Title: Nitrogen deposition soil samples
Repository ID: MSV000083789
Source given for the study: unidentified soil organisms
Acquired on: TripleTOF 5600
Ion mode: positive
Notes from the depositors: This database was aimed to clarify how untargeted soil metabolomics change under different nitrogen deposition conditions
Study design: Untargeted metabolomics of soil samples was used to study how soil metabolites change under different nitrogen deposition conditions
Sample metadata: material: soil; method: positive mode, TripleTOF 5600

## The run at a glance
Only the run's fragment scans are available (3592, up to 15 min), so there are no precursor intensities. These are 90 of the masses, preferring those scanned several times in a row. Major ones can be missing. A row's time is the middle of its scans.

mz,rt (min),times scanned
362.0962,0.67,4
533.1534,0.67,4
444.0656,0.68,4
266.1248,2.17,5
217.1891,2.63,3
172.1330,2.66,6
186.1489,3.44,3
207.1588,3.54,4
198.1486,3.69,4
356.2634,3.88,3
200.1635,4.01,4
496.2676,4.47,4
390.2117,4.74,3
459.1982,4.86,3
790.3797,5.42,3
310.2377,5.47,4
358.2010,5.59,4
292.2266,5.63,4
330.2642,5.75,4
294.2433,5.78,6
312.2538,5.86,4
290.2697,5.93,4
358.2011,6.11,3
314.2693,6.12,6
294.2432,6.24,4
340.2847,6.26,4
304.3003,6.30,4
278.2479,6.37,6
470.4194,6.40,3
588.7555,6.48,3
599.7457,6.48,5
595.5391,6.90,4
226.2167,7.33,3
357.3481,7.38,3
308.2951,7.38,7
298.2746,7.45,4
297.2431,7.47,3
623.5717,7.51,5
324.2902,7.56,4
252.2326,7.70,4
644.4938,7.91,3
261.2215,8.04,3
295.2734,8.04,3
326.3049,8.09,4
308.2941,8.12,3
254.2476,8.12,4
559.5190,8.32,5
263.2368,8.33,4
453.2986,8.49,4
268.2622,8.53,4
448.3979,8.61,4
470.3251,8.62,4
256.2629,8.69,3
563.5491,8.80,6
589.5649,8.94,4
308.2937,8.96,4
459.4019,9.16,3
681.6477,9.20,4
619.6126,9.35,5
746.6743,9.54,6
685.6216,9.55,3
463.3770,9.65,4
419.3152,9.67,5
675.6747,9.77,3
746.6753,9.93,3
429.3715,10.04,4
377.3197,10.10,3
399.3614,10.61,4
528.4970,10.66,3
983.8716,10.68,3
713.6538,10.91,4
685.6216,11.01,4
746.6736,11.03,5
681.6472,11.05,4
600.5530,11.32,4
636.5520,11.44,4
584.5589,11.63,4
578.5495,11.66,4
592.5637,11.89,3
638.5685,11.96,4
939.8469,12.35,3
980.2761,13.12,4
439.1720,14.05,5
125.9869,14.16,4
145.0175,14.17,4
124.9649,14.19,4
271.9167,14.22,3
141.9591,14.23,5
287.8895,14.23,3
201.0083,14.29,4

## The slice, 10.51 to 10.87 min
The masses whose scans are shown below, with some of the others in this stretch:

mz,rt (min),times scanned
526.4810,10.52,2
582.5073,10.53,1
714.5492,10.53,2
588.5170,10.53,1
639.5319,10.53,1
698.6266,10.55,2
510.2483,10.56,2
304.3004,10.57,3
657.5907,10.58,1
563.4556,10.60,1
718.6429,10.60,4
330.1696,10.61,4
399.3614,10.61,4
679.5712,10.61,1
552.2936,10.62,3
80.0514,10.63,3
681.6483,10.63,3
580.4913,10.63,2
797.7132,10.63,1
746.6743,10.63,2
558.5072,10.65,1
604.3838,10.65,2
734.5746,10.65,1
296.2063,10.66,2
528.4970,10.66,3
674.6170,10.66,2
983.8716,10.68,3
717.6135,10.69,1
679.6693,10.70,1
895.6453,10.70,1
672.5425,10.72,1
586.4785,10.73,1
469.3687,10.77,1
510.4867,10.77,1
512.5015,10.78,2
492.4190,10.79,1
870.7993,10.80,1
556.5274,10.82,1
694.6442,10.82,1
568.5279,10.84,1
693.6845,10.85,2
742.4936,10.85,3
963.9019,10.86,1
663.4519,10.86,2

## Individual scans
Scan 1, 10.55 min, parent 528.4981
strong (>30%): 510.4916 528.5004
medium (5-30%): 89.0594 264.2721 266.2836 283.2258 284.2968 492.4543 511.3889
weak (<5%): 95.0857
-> Likely formula C32H65NO4 ([M+H]+, ion C32H66NO4+).
Peak formulas, by exact mass: 528.5004 precursor; 510.4916 C32H64NO3+ (loss of H2O); 284.2968 C18H38NO+; 283.2258 C17H31O3+; 266.2836 C18H36N+; 95.0857 C7H11+

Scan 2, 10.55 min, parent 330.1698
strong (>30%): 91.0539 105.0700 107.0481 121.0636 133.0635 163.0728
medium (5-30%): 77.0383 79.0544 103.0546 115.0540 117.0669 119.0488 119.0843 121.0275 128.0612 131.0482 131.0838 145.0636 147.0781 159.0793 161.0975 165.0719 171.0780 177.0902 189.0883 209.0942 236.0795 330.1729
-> [M+NH4]+ of C19H20O4; a weak lead is c1cc(OCC2CO2)ccc1Cc1ccc(OCC2CO2)cc1 or something close to it.
Peak formulas, by exact mass: 330.1729 precursor; 209.0942 C15H13O+; 177.0902 C11H13O2+; 161.0975 C11H13O+; 159.0793 C11H11O+; 145.0636 C10H9O+; 133.0635 C9H9O+; 131.0482 C9H7O+; 121.0636 C8H9O+; 121.0275 C7H5O2+; 119.0843 C9H11+; 119.0488 C8H7O+; 115.0540 C9H7+; 107.0481 C7H7O+; 105.0700 C8H9+; 103.0546 C8H7+; 91.0539 C7H7+; 79.0544 C6H7+; 77.0383 C6H5+
Structure candidates for C19H20O4 [M+NH4]+, most likely first: 0.30 c1cc(OCC2CO2)ccc1Cc1ccc(OCC2CO2)cc1; 0.12 c1ccc(OCC2CO2)c(Cc2ccccc2OCC2CO2)c1; 0.07 c1ccc(OCC2CO2)c(Cc2ccc(OCC3CO3)cc2)c1; 0.51 other

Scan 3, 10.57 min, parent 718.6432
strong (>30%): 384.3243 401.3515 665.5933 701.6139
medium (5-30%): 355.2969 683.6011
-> Likely formula C44H80N2O4 ([M+NH4]+, ion C44H84N3O4+).
Peak formulas, by exact mass: 701.6139 C44H81N2O4+ (loss of NH3); 665.5933 C44H77N2O2+ (loss of 2 H2O + NH3); 401.3515 C26H45N2O+

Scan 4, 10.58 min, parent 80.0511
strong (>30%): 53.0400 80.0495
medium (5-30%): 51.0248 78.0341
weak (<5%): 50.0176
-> The ion is C5H6N+.
Peak formulas, by exact mass: 80.0495 precursor; 53.0400 C4H5+ (loss of HCN)

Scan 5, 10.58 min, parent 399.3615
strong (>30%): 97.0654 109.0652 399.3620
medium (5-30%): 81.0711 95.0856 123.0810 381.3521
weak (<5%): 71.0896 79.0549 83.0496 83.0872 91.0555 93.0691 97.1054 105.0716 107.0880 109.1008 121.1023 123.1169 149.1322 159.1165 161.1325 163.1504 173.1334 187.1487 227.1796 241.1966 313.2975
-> [M+H]+ of C28H46O; best candidate, uncertain: campest-4-en-3-one, CC(C)C(C)CCC(C)C1CCC2C3CCC4=CC(=O)CCC4(C)C3CCC12C.
Peak formulas, by exact mass: 399.3620 precursor; 381.3521 C28H45+ (loss of H2O); 241.1966 C18H25+; 227.1796 C17H23+; 187.1487 C14H19+; 173.1334 C13H17+; 161.1325 C12H17+; 159.1165 C12H15+; 149.1322 C11H17+; 123.1169 C9H15+; 123.0810 C8H11O+; 121.1023 C9H13+; 109.1008 C8H13+; 109.0652 C7H9O+; 97.0654 C6H9O+; 95.0856 C7H11+; 93.0691 C7H9+; 91.0555 C7H7+; 83.0496 C5H7O+; 81.0711 C6H9+; 79.0549 C6H7+
Structure candidates for C28H46O [M+H]+, most likely first: 0.69 campest-4-en-3-one, CC(C)C(C)CCC(C)C1CCC2C3CCC4=CC(=O)CCC4(C)C3CCC12C; 0.03 CCC(C)CCCC(C)C1CCC2C3CCC4=CC(=O)CCC4(C)C3CCC12C; 0.28 other

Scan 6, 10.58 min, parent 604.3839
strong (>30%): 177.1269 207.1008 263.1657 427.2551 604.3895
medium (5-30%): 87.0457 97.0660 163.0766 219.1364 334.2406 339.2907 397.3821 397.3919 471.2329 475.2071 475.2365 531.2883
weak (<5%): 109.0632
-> The ion is C34H54NO8+.
Peak formulas, by exact mass: 604.3895 precursor; 475.2365 C26H35O8+; 397.3821 C29H49+; 339.2907 C21H39O3+; 334.2406 C20H32NO3+; 263.1657 C16H23O3+; 219.1364 C14H19O2+; 207.1008 C12H15O3+; 177.1269 C12H17O+; 163.0766 C10H11O2+; 97.0660 C6H9O+

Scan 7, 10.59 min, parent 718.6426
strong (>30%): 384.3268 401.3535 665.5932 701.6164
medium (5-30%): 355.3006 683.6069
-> Likely formula C44H80N2O4 ([M+NH4]+, ion C44H84N3O4+).
Peak formulas, by exact mass: 701.6164 C44H81N2O4+ (loss of NH3); 683.6069 C44H79N2O3+ (loss of H2O + NH3); 665.5932 C44H77N2O2+ (loss of 2 H2O + NH3); 401.3535 C26H45N2O+; 384.3268 C26H42NO+; 355.3006 C25H39O+

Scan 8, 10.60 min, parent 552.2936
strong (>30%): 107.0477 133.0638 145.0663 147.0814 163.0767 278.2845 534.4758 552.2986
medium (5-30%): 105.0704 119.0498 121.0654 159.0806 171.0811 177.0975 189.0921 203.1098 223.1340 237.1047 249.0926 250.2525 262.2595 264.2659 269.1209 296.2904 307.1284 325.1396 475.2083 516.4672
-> Likely formula C32H38O7 ([M+NH4]+, ion C32H42NO7+).
Peak formulas, by exact mass: 552.2986 precursor; 475.2083 C29H31O6+; 250.2525 C17H32N+; 249.0926 C17H13O2+; 223.1340 C13H19O3+; 189.0921 C12H13O2+; 171.0811 C12H11O+; 163.0767 C10H11O2+; 159.0806 C11H11O+; 147.0814 C10H11O+; 145.0663 C10H9O+; 133.0638 C9H9O+; 121.0654 C8H9O+; 119.0498 C8H7O+; 107.0477 C7H7O+; 105.0704 C8H9+

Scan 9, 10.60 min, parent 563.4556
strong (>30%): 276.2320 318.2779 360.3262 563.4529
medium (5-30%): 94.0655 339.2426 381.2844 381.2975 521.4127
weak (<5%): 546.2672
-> Likely formula C37H58N2O2 ([M+H]+, ion C37H59N2O2+). Likely class: Benzene and substituted derivatives.
Peak formulas, by exact mass: 563.4529 precursor; 521.4127 C34H53N2O2+ (loss of C3H6); 360.3262 C24H42NO+; 339.2426 C22H31N2O+; 318.2779 C21H36NO+; 276.2320 C18H30NO+; 94.0655 C6H8N+
Structure candidates for C37H58N2O2 [M+H]+, most likely first: 0.15 CCCCCCCCCCCC(=O)N(C(=O)Nc1c(C(C)C)cccc1C(C)C)c1c(C(C)C)cccc1C(C)C (in silico); 0.85 other

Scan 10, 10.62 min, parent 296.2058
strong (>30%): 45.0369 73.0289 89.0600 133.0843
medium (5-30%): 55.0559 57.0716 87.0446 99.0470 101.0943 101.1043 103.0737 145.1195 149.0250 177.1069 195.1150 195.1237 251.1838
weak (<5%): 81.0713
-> Neutral losses: CH3NO to 251.1838. Fragments with one fitting formula: 89.0600 C4H9O2+, 87.0446 C4H7O2+, 73.0289 C3H5O2+.

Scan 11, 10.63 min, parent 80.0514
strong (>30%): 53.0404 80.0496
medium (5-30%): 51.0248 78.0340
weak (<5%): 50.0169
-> The ion is C5H6N+.

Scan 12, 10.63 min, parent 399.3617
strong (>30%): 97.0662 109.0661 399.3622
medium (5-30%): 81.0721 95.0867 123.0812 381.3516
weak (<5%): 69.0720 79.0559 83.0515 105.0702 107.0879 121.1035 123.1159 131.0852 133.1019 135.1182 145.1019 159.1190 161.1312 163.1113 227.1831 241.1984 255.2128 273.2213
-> [M+H]+ of C28H46O; best candidate, uncertain: campest-4-en-3-one, CC(C)C(C)CCC(C)C1CCC2C3CCC4=CC(=O)CCC4(C)C3CCC12C.
Peak formulas, by exact mass: 399.3622 precursor; 381.3516 C28H45+ (loss of H2O); 273.2213 C19H29O+; 255.2128 C19H27+; 163.1113 C11H15O+; 161.1312 C12H17+; 145.1019 C11H13+; 135.1182 C10H15+; 133.1019 C10H13+; 131.0852 C10H11+; 123.1159 C9H15+; 123.0812 C8H11O+; 109.0661 C7H9O+; 105.0702 C8H9+; 97.0662 C6H9O+; 95.0867 C7H11+
Structure candidates for C28H46O [M+H]+, most likely first: 0.69 campest-4-en-3-one, CC(C)C(C)CCC(C)C1CCC2C3CCC4=CC(=O)CCC4(C)C3CCC12C; 0.03 CCC(C)CCCC(C)C1CCC2C3CCC4=CC(=O)CCC4(C)C3CCC12C; 0.28 other

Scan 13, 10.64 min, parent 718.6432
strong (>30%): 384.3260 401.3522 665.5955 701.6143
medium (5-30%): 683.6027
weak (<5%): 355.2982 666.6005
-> Likely formula C44H80N2O4 ([M+NH4]+, ion C44H84N3O4+).
Peak formulas, by exact mass: 701.6143 C44H81N2O4+ (loss of NH3); 683.6027 C44H79N2O3+ (loss of H2O + NH3); 665.5955 C44H77N2O2+ (loss of 2 H2O + NH3); 401.3522 C26H45N2O+; 384.3260 C26H42NO+

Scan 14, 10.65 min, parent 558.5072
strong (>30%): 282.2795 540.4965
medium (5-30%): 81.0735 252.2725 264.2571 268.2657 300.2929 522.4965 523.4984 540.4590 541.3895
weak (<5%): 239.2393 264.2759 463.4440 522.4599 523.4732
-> A weak lead: Cer 33:0;O4, C33H67NO5, [M+H]+.
Peak formulas, by exact mass: 540.4965 C33H66NO4+ (loss of H2O); 523.4732 C33H63O4+ (loss of H2O + NH3); 282.2795 C18H36NO+; 268.2657 C17H34NO+; 239.2393 C16H31O+

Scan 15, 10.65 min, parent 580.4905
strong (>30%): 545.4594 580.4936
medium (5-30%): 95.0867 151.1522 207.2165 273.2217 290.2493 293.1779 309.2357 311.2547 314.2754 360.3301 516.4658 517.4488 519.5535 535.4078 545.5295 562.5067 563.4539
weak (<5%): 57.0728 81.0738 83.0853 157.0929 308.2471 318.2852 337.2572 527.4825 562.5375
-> Comes out with scan 14, and the two masses fit one molecule, C33H67NO5, as [M+H]+ there and [M+Na]+ here. That would make the ion C33H67NNaO5+.

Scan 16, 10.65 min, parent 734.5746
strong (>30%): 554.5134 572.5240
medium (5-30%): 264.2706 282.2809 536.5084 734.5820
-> Likely formula C40H79NO10 ([M+H]+, ion C40H80NO10+). Likely class: Sphingolipids.
Peak formulas, by exact mass: 734.5820 precursor; 572.5240 C34H70NO5+; 554.5134 C34H68NO4+; 536.5084 C34H66NO3+; 282.2809 C18H36NO+; 264.2706 C18H34N+

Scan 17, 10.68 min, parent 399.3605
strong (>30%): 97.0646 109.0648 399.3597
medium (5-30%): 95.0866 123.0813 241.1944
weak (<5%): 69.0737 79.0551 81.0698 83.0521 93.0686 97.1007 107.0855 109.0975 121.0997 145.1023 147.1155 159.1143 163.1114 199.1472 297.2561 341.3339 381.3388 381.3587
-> The ion is C28H47O+.
Peak formulas, by exact mass: 399.3597 precursor; 297.2561 C22H33+; 241.1944 C18H25+; 199.1472 C15H19+; 163.1114 C11H15O+; 147.1155 C11H15+; 145.1023 C11H13+; 123.0813 C8H11O+; 121.0997 C9H13+; 109.0648 C7H9O+; 107.0855 C8H11+; 97.1007 C7H13+; 97.0646 C6H9O+; 95.0866 C7H11+; 93.0686 C7H9+; 81.0698 C6H9+; 79.0551 C6H7+

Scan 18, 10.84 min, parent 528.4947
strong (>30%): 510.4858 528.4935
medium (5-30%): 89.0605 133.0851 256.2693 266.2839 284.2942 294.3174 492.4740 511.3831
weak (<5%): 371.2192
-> Ion formula probably C32H66NO4+.
Peak formulas, by exact mass: 528.4935 precursor; 510.4858 C32H64NO3+ (loss of H2O); 492.4740 C32H62NO2+ (loss of 2 H2O); 294.3174 C20H40N+; 284.2942 C18H38NO+; 266.2839 C18H36N+

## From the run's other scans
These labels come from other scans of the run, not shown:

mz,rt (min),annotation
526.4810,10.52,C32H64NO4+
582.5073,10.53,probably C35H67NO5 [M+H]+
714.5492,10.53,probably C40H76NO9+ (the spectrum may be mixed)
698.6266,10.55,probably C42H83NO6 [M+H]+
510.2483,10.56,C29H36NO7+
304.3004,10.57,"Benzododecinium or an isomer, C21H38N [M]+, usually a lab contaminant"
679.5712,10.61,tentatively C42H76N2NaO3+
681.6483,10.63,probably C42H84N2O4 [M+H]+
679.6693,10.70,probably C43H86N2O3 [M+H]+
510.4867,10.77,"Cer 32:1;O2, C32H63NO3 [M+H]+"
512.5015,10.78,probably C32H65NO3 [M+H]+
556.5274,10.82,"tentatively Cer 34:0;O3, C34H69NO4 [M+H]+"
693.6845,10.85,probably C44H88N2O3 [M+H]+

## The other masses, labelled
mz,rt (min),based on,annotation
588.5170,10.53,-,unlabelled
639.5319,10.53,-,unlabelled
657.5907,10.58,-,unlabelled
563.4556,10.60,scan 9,probably C37H58N2O2 [M+H]+
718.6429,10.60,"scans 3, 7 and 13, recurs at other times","probably C44H80N2O4 [M+NH4]+ (perhaps background, or a peak's tail)"
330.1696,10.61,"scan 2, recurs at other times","tentatively c1cc(OCC2CO2)ccc1Cc1ccc(OCC2CO2)cc1 or an isomer, C19H20O4 [M+NH4]+, usually a lab contaminant (perhaps background, or a peak's tail)"
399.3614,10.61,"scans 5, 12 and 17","tentatively campest-4-en-3-one, C28H46O [M+H]+"
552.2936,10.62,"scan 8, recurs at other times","probably C32H38O7 [M+NH4]+ (perhaps background, or a peak's tail)"
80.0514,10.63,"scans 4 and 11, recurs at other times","C5H6N+ (perhaps background, or a peak's tail)"
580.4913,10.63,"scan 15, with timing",probably [M+Na]+ of the molecule that gives 558.5072 (tentatively Cer 33:0;O4)
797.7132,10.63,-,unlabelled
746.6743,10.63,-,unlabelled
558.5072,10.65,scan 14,"tentatively Cer 33:0;O4, C33H67NO5 [M+H]+"
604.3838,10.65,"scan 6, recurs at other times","C34H54NO8+ (perhaps background, or a peak's tail)"
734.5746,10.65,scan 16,probably C40H79NO10 [M+H]+
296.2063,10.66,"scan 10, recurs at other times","unlabelled (perhaps background, or a peak's tail)"
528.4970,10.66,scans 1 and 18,probably C32H65NO4 [M+H]+
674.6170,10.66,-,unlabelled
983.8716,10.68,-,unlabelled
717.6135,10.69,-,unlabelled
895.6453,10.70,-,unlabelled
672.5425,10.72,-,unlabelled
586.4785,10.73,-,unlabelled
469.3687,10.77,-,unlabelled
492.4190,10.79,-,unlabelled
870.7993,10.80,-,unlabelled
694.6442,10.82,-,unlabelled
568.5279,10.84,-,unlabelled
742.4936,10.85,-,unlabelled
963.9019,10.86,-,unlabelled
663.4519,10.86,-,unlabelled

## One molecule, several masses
- At 10.65 min, 2 masses probably come from one molecule, tentatively Cer 33:0;O4 (C33H67NO5): 558.5072 [M+H]+ and 580.4913 [M+Na]+.